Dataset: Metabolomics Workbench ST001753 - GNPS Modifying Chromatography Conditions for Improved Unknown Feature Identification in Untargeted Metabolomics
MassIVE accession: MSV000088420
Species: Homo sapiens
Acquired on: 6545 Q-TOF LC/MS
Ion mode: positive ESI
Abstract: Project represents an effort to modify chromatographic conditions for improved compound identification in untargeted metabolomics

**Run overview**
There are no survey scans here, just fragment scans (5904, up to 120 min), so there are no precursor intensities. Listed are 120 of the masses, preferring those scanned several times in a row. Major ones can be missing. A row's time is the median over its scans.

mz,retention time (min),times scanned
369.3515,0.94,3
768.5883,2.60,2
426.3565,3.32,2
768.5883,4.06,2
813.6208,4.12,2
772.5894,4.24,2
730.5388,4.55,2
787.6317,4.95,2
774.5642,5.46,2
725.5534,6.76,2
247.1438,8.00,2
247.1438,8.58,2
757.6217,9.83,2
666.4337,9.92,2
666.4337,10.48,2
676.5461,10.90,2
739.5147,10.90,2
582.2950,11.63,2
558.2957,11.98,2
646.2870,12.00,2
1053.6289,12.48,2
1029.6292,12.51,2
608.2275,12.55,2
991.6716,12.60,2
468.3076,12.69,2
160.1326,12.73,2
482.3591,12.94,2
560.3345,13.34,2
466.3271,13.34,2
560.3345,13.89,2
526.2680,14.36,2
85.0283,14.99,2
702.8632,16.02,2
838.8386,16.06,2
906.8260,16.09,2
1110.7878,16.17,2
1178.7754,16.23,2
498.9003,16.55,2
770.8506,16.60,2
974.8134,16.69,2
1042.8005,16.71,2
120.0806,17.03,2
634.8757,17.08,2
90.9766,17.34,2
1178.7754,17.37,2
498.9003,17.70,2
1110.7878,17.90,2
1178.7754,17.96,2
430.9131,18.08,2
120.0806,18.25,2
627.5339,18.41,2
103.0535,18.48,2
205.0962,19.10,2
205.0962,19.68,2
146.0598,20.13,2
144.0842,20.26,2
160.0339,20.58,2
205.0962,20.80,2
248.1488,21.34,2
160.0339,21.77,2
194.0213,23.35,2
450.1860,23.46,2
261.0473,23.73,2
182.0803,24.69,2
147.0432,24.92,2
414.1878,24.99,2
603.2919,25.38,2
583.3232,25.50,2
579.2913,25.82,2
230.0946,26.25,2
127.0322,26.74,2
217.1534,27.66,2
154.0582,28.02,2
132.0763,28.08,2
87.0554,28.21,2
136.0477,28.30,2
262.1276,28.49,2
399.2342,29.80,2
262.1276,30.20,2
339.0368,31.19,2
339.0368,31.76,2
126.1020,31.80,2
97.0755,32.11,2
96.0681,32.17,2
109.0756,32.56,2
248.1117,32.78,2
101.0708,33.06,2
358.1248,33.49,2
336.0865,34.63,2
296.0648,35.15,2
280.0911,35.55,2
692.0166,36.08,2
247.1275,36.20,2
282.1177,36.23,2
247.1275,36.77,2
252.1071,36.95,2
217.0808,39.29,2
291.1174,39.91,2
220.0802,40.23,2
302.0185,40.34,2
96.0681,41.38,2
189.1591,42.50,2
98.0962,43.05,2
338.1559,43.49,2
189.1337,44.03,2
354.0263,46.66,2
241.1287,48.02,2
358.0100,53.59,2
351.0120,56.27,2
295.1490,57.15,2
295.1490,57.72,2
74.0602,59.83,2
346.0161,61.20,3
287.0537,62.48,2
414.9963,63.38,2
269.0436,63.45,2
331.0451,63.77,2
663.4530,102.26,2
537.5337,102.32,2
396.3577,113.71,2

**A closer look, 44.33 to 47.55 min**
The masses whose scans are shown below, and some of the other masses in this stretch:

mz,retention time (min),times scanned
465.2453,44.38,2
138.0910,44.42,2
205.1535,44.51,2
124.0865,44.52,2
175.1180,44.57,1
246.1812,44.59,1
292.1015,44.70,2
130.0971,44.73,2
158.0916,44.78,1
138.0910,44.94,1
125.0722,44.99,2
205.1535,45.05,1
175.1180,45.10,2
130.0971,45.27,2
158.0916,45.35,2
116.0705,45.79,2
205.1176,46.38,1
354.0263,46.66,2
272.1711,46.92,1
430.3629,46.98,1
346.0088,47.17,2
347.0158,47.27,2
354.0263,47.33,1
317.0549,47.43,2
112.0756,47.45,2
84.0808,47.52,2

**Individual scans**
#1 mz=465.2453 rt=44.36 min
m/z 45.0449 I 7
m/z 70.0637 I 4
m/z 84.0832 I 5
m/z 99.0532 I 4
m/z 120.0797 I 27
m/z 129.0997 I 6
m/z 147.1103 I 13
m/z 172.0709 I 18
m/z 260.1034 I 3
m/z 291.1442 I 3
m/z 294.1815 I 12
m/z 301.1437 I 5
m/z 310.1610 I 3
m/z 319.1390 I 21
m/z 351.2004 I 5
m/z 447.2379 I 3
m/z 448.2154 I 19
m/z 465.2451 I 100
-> C21H33N6O6+; most likely C21H32N6O6 as [M+H]+. No structure assigned. Estimated probability 0.97.
Chance of each structure for C21H32N6O6 [M+H]+:
- NCCCCC(NC(=O)C(Cc1ccccc1)NC(=O)CNC(=O)C(N)CC(N)=O)C(=O)O (in silico) (21%)
- other (79%)

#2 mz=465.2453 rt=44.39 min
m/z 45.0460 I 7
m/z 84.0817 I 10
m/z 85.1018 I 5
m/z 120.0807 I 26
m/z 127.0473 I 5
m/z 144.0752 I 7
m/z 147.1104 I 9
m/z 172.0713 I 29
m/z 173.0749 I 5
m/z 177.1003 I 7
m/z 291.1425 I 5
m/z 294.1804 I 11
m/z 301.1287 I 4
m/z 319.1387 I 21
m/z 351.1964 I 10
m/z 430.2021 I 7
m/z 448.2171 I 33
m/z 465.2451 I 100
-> Assigned product ions: 448.2171 C21H30N5O6+, 351.1964 C12H27N6O6+, 319.1387 C15H19N4O4+, 294.1804 C15H24N3O3+, 172.0713 C6H10N3O3+, 120.0807 C8H10N+. C21H33N6O6+; most likely C21H32N6O6 as [M+H]+. No structure assigned. Estimated probability 0.95. Class: Polypeptides.
Chance of each structure for C21H32N6O6 [M+H]+:
- NCCCCC(NC(=O)C(Cc1ccccc1)NC(=O)CNC(=O)C(N)CC(N)=O)C(=O)O (in silico) (21%)
- other (79%)

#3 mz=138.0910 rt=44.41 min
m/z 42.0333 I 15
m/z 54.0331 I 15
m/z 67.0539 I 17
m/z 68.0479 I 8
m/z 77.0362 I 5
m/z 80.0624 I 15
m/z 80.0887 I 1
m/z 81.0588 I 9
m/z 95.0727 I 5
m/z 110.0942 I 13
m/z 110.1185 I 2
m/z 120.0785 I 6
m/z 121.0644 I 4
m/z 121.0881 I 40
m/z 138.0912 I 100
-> Composition C8H12NO+; not identified further. Estimated probability 0.97.
Chance of each structure:
- 1-hydroxy-2,4,6-trimethylpyridin-1-ium, Cc1cc(C)[n+](O)c(C)c1 as [M]+ (12%)
- 1-hydroxy-2,3,6-trimethylpyridin-1-ium, Cc1ccc(C)[n+](O)c1C as [M]+ (10%)
- 2,4,5-trimethyl-1-oxidopyridin-1-ium, Cc1cc(C)[n+]([O-])cc1C as [M+H]+ (3%)
- other (75%)

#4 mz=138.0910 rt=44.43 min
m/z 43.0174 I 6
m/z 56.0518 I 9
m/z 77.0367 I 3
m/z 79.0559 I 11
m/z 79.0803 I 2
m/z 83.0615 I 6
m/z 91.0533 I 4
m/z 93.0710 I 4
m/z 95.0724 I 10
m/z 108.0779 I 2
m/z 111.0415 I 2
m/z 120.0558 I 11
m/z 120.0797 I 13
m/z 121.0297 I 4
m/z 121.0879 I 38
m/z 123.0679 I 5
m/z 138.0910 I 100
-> C8H12NO+; most likely C8H11NO as [M+H]+. No structure assigned. Estimated probability 0.97.

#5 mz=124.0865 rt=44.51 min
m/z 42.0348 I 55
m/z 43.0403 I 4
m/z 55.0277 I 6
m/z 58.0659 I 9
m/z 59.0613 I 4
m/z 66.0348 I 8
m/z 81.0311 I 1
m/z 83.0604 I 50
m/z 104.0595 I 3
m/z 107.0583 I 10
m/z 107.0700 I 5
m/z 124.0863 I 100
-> Fragments: 83.0604 C4H7N2+, 58.0659 C3H8N+, 42.0348 C2H4N+. Composition C6H10N3+; not identified further. Estimated probability 1.00.

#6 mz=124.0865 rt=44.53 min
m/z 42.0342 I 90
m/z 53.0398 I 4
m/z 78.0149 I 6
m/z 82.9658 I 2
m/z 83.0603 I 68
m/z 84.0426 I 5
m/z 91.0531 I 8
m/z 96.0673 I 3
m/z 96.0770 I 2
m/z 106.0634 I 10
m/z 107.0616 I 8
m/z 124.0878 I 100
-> Composition C6H10N3+; not identified further. Estimated probability 1.00.

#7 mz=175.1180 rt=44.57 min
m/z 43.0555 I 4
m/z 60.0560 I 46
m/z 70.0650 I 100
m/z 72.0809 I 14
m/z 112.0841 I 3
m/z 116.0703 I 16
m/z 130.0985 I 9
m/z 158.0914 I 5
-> C6H14N4O2, seen as [M+H]+. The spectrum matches Arginine, N=C(N)NCCCC(N)C(=O)O (MSI level 2). A positional isomer or stereoisomer could give the same spectrum.

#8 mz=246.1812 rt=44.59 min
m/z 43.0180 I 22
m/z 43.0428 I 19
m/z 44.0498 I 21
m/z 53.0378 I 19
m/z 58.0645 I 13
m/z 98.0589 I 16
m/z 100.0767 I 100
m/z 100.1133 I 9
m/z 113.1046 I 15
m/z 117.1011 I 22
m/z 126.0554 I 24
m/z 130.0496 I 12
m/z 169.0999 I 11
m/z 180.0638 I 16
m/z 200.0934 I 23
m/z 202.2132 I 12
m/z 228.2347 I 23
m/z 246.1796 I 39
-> Ion formula probably C11H24N3O3+. The call may need more than this one scan. Estimated probability 0.54.
Chance of each structure for C11H24N3O3 [M]+:
- C[N+](C)(C)CC(=O)NCCCCC(N)C(=O)O (13%)
- C[N+](C)(C)CC(=O)NC(CCCCN)C(=O)O (in silico) (3%)
- other (84%)

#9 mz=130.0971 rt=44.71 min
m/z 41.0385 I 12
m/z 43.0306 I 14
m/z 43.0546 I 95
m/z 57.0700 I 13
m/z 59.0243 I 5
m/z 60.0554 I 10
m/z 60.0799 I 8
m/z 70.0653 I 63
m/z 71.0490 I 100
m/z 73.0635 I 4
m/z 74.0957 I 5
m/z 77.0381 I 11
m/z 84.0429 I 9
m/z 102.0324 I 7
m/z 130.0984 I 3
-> C5H12N3O+; most likely C5H11N3O as [M+H]+. No structure assigned. Estimated probability 0.91.
Chance of each structure:
- 4-guanidinobutanal, N=C(N)NCCCC=O as [M+H]+ (34%)
- 1-(diaminomethylidene)pyrrolidin-1-ium-2-ol, NC(N)=[N+]1CCCC1O as [M+H]+ (11%)
- other (55%)

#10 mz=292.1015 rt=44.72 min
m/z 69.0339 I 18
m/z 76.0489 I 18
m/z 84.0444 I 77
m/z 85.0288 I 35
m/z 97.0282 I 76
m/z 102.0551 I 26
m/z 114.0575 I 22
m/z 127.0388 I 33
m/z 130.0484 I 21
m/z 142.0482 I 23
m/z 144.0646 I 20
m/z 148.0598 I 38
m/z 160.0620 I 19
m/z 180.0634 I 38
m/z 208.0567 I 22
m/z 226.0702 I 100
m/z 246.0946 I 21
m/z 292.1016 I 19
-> Composition C11H18NO8+; not identified further. Estimated probability 1.00.

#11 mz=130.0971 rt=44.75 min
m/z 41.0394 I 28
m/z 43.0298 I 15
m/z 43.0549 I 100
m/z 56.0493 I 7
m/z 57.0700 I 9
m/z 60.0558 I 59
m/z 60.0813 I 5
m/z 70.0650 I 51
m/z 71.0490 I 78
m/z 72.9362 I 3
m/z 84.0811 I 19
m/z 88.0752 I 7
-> Fragments: 71.0490 C4H7O+, 70.0650 C4H8N+, 43.0549 C3H7+, 41.0394 C3H5+. C5H12N3O+; most likely C5H11N3O as [M+H]+. No structure assigned. Estimated probability 0.94.
Chance of each structure:
- 4-guanidinobutanal, N=C(N)NCCCC=O as [M+H]+ (34%)
- 1-(diaminomethylidene)pyrrolidin-1-ium-2-ol, NC(N)=[N+]1CCCC1O as [M+H]+ (11%)
- other (55%)

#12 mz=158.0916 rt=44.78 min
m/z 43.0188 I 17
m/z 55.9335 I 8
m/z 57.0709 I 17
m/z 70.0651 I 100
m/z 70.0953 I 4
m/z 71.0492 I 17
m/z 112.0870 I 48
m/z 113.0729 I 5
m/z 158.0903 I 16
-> C6H12N3O2+; most likely C6H11N3O2 as [M+H]+. No structure assigned. Estimated probability 0.94.
Chance of each structure for C6H11N3O2 [M+H]+:
- 2-amino-5-(cyanoamino)pentanoic acid, N#CNCCCC(N)C(=O)O (30%)
- NC1=NCCCC(C(=O)O)N1 (23%)
- 2-amino-2-(propyliminomethylimino)acetic acid, CCCN=CN=C(N)C(=O)O (4%)
- other (43%)

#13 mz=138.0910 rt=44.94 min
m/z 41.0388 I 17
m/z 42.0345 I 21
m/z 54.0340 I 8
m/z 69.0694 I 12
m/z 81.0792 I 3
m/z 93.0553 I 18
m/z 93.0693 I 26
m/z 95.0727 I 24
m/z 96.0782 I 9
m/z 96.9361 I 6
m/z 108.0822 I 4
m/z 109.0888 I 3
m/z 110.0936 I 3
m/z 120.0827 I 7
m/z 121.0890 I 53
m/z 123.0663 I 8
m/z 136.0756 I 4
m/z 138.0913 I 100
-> C8H12NO+; most likely C8H11NO as [M+H]+. No structure assigned. Estimated probability 0.97.
Chance of each structure for C8H11NO [M+H]+:
- 5-oxa-1-azatricyclo[5.2.1.04,10]dec-7-ene, C1=C2COC3CCN(C1)C23 (10%)
- 2,6-dimethyl-3-methylidene-1,2-dihydropyridin-4-one, C=C1C(=O)C=C(C)NC1C (5%)
- N,N-Dimethylaniline N-oxide, C[N+](C)([O-])c1ccccc1 (4%)
- other (81%)

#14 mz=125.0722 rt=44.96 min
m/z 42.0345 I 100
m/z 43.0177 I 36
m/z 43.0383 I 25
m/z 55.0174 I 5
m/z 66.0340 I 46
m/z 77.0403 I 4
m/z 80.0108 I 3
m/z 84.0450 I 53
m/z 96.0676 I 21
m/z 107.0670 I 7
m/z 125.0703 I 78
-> Fragment formulas: 84.0450 C4H6NO+, 66.0340 C4H4N+, 42.0345 C2H4N+. Composition C6H9N2O+; not identified further. Estimated probability 0.92.

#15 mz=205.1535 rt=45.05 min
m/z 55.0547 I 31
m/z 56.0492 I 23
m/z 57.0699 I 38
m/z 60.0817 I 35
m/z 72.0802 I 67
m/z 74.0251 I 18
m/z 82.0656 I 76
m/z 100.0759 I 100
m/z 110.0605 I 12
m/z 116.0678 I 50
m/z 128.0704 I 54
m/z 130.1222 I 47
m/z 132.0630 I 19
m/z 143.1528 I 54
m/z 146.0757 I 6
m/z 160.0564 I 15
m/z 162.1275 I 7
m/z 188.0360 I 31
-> Losses from the precursor: C2H5NO2 to 130.1222. Ion formula probably C9H21N2O3+. Estimated probability 0.51.

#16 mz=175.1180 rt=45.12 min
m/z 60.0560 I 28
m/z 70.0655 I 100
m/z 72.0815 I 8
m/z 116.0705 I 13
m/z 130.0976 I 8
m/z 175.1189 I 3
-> Arginine, C6H14N4O2, [M+H]+, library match (level 2). SMILES N=C(N)NCCCC(N)C(=O)O

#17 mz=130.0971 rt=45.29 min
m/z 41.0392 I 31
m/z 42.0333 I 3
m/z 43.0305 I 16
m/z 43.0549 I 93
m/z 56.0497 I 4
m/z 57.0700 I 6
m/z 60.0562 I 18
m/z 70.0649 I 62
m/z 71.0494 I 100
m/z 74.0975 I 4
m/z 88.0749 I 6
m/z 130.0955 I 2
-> Fragment formulas: 71.0494 C4H7O+, 43.0549 C3H7+. C5H12N3O+; most likely C5H11N3O as [M+H]+. No structure assigned. Estimated probability 0.92.
Chance of each structure:
- 4-guanidinobutanal, N=C(N)NCCCC=O as [M+H]+ (34%)
- 1-(diaminomethylidene)pyrrolidin-1-ium-2-ol, NC(N)=[N+]1CCCC1O as [M+H]+ (11%)
- other (55%)

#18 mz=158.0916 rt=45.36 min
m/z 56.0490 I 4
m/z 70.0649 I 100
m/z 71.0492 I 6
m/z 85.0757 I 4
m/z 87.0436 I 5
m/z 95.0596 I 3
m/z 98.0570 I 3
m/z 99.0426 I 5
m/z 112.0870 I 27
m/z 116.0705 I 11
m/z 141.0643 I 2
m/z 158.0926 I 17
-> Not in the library, but it fragments like NIO (CC(N)=NCCCC(N)C(=O)O) offset by -16.0313 = -CH4. That gives C6H11N3O2 ([M+H]+). The link is tentative.

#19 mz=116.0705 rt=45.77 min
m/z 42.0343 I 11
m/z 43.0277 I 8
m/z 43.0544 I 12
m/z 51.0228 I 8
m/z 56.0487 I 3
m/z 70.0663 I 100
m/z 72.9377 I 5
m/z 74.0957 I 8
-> Losses from the precursor: CH2O2 to 70.0663. [M+H]+ of C5H9NO2; a weak lead is Proline, O=C(O)C1CCCN1 or something close to it. Estimated probability 0.60.
Chance of each structure for C5H9NO2 [M+H]+:
- Proline, O=C(O)C1CCCN1 (28%)
- other (72%)

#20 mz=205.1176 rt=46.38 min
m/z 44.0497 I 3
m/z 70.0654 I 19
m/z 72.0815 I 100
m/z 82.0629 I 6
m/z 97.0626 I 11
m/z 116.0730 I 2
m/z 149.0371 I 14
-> C8H17N2O4+; most likely C8H16N2O4 as [M+H]+. No structure assigned. Estimated probability 0.95. Class: Carboxylic acids and derivatives.

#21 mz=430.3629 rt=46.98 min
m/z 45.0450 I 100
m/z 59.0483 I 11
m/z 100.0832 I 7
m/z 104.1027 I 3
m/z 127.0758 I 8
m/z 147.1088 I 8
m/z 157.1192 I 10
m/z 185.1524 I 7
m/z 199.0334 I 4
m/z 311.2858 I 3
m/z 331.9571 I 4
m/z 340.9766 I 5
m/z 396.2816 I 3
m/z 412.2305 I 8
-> Small ions: 59.0483 C3H7O+. Ranked ion formulas (unconfirmed): C23H48N3O4+ 0.10. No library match.

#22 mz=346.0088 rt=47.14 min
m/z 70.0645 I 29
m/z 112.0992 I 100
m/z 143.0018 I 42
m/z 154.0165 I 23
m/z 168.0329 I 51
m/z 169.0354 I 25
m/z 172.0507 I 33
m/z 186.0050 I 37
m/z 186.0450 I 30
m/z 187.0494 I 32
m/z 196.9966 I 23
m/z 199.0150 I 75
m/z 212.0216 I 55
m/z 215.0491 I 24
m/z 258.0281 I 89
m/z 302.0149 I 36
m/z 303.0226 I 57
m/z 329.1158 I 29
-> Small ions: 70.0645 C4H8N+. No confident formula. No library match.

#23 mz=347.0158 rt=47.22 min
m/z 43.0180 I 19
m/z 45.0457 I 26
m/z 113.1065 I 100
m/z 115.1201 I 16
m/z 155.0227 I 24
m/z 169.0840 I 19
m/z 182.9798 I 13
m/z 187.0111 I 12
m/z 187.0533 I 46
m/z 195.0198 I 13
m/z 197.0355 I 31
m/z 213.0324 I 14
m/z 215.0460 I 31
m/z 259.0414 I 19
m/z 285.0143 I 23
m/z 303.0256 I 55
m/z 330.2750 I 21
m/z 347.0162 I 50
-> Losses from the precursor: CO2 to 303.0256. Ion formula probably C10H16N2NaO4S3+. A better scan would help confirm this. Estimated probability 0.75.

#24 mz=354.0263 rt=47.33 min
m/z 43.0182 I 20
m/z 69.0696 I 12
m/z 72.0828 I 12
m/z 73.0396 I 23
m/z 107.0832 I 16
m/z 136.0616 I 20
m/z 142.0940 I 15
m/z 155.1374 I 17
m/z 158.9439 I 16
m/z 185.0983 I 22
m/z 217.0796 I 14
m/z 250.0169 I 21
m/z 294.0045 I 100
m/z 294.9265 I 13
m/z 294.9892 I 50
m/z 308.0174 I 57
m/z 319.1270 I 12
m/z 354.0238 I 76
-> Losses from the precursor: C2H4O2 to 294.0045. Small ions: 73.0396 C2H5N2O+, 69.0696 C5H9+, 43.0182 C2H3O+. No confident formula. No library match.

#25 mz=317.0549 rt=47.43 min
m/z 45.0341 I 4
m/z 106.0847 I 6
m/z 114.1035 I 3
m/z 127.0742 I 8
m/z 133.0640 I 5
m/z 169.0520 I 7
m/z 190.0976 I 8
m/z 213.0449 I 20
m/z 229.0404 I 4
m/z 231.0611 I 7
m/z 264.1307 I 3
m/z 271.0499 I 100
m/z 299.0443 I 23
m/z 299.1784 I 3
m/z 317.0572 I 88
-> Losses from the precursor: H2O to 299.0443, CH2O2 to 271.0499. Ranked ion formulas (unconfirmed): C10H13N4O6S+ 0.42; C12H15Cl2N4O2+ 0.15. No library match.

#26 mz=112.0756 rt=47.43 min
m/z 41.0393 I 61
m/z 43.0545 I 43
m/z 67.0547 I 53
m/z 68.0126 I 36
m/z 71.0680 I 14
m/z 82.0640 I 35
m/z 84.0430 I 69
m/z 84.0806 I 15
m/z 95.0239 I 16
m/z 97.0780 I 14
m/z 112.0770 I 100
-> Losses from the precursor: CO to 84.0806, CH2O to 82.0640, CH3NO to 67.0547. C6H10NO+; most likely C6H9NO as [M+H]+. No structure assigned. Estimated probability 1.00.

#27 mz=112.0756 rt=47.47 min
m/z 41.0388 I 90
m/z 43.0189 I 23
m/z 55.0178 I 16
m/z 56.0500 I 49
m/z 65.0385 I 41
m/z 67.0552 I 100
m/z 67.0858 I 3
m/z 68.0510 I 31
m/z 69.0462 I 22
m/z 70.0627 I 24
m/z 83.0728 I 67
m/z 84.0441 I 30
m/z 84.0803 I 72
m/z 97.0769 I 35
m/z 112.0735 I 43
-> C6H10NO+; most likely C6H9NO as [M+H]+. No structure assigned. Estimated probability 0.92.
Chance of each structure for C6H9NO [M+H]+:
- 2,3,4,5-tetrahydropyridine-6-carbaldehyde, O=CC1=NCCCC1 (32%)
- 1,2,3,4-tetrahydropyridine-5-carbaldehyde, O=CC1=CNCCC1 (8%)
- other (60%)

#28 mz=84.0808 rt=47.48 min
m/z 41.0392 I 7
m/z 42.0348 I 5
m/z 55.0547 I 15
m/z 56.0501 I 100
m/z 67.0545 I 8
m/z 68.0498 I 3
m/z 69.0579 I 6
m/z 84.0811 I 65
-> Assigned ions: 67.0545 C5H7+, 56.0501 C3H6N+, 55.0547 C4H7+, 42.0348 C2H4N+, 41.0392 C3H5+. Composition C5H10N+; not identified further. Estimated probability 1.00.

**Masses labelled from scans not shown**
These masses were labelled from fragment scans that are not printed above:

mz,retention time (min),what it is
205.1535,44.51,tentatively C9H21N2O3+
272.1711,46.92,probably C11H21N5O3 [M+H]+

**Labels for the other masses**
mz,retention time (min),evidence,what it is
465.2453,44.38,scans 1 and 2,probably C21H32N6O6 [M+H]+
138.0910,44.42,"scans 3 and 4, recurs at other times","probably C8H11NO [M+H]+ (perhaps background, or a peak's tail)"
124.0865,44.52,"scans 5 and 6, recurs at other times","C6H10N3+ (perhaps background, or a peak's tail)"
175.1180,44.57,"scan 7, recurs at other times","putatively Arginine, C6H14N4O2 [M+H]+ (perhaps background, or a peak's tail)"
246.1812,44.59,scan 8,tentatively C11H24N3O3+
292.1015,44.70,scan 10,C11H18NO8+
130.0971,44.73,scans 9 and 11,probably C5H11N3O [M+H]+
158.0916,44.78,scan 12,probably C6H11N3O2 [M+H]+
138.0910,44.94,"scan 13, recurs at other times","probably C8H11NO [M+H]+ (perhaps background, or a peak's tail)"
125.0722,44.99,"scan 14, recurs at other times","C6H9N2O+ (perhaps background, or a peak's tail)"
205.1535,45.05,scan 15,tentatively C9H21N2O3+
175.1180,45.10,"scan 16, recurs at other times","putatively Arginine, C6H14N4O2 [M+H]+ (perhaps background, or a peak's tail)"
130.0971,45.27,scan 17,probably C5H11N3O [M+H]+
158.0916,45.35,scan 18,probably C6H11N3O2 [M+H]+
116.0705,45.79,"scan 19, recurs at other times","tentatively Proline or an isomer, C5H9NO2 [M+H]+ (perhaps background, or a peak's tail)"
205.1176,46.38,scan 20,probably C8H16N2O4 [M+H]+
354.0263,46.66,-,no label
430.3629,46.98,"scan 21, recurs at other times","no label (perhaps background, or a peak's tail)"
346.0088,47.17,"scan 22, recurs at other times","no label (perhaps background, or a peak's tail)"
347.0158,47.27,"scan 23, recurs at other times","tentatively C10H16N2NaO4S3+ (perhaps background, or a peak's tail)"
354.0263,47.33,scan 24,no label
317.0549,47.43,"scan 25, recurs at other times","no label (perhaps background, or a peak's tail)"
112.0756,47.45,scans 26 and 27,probably C6H9NO [M+H]+
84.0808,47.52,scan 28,C5H10N+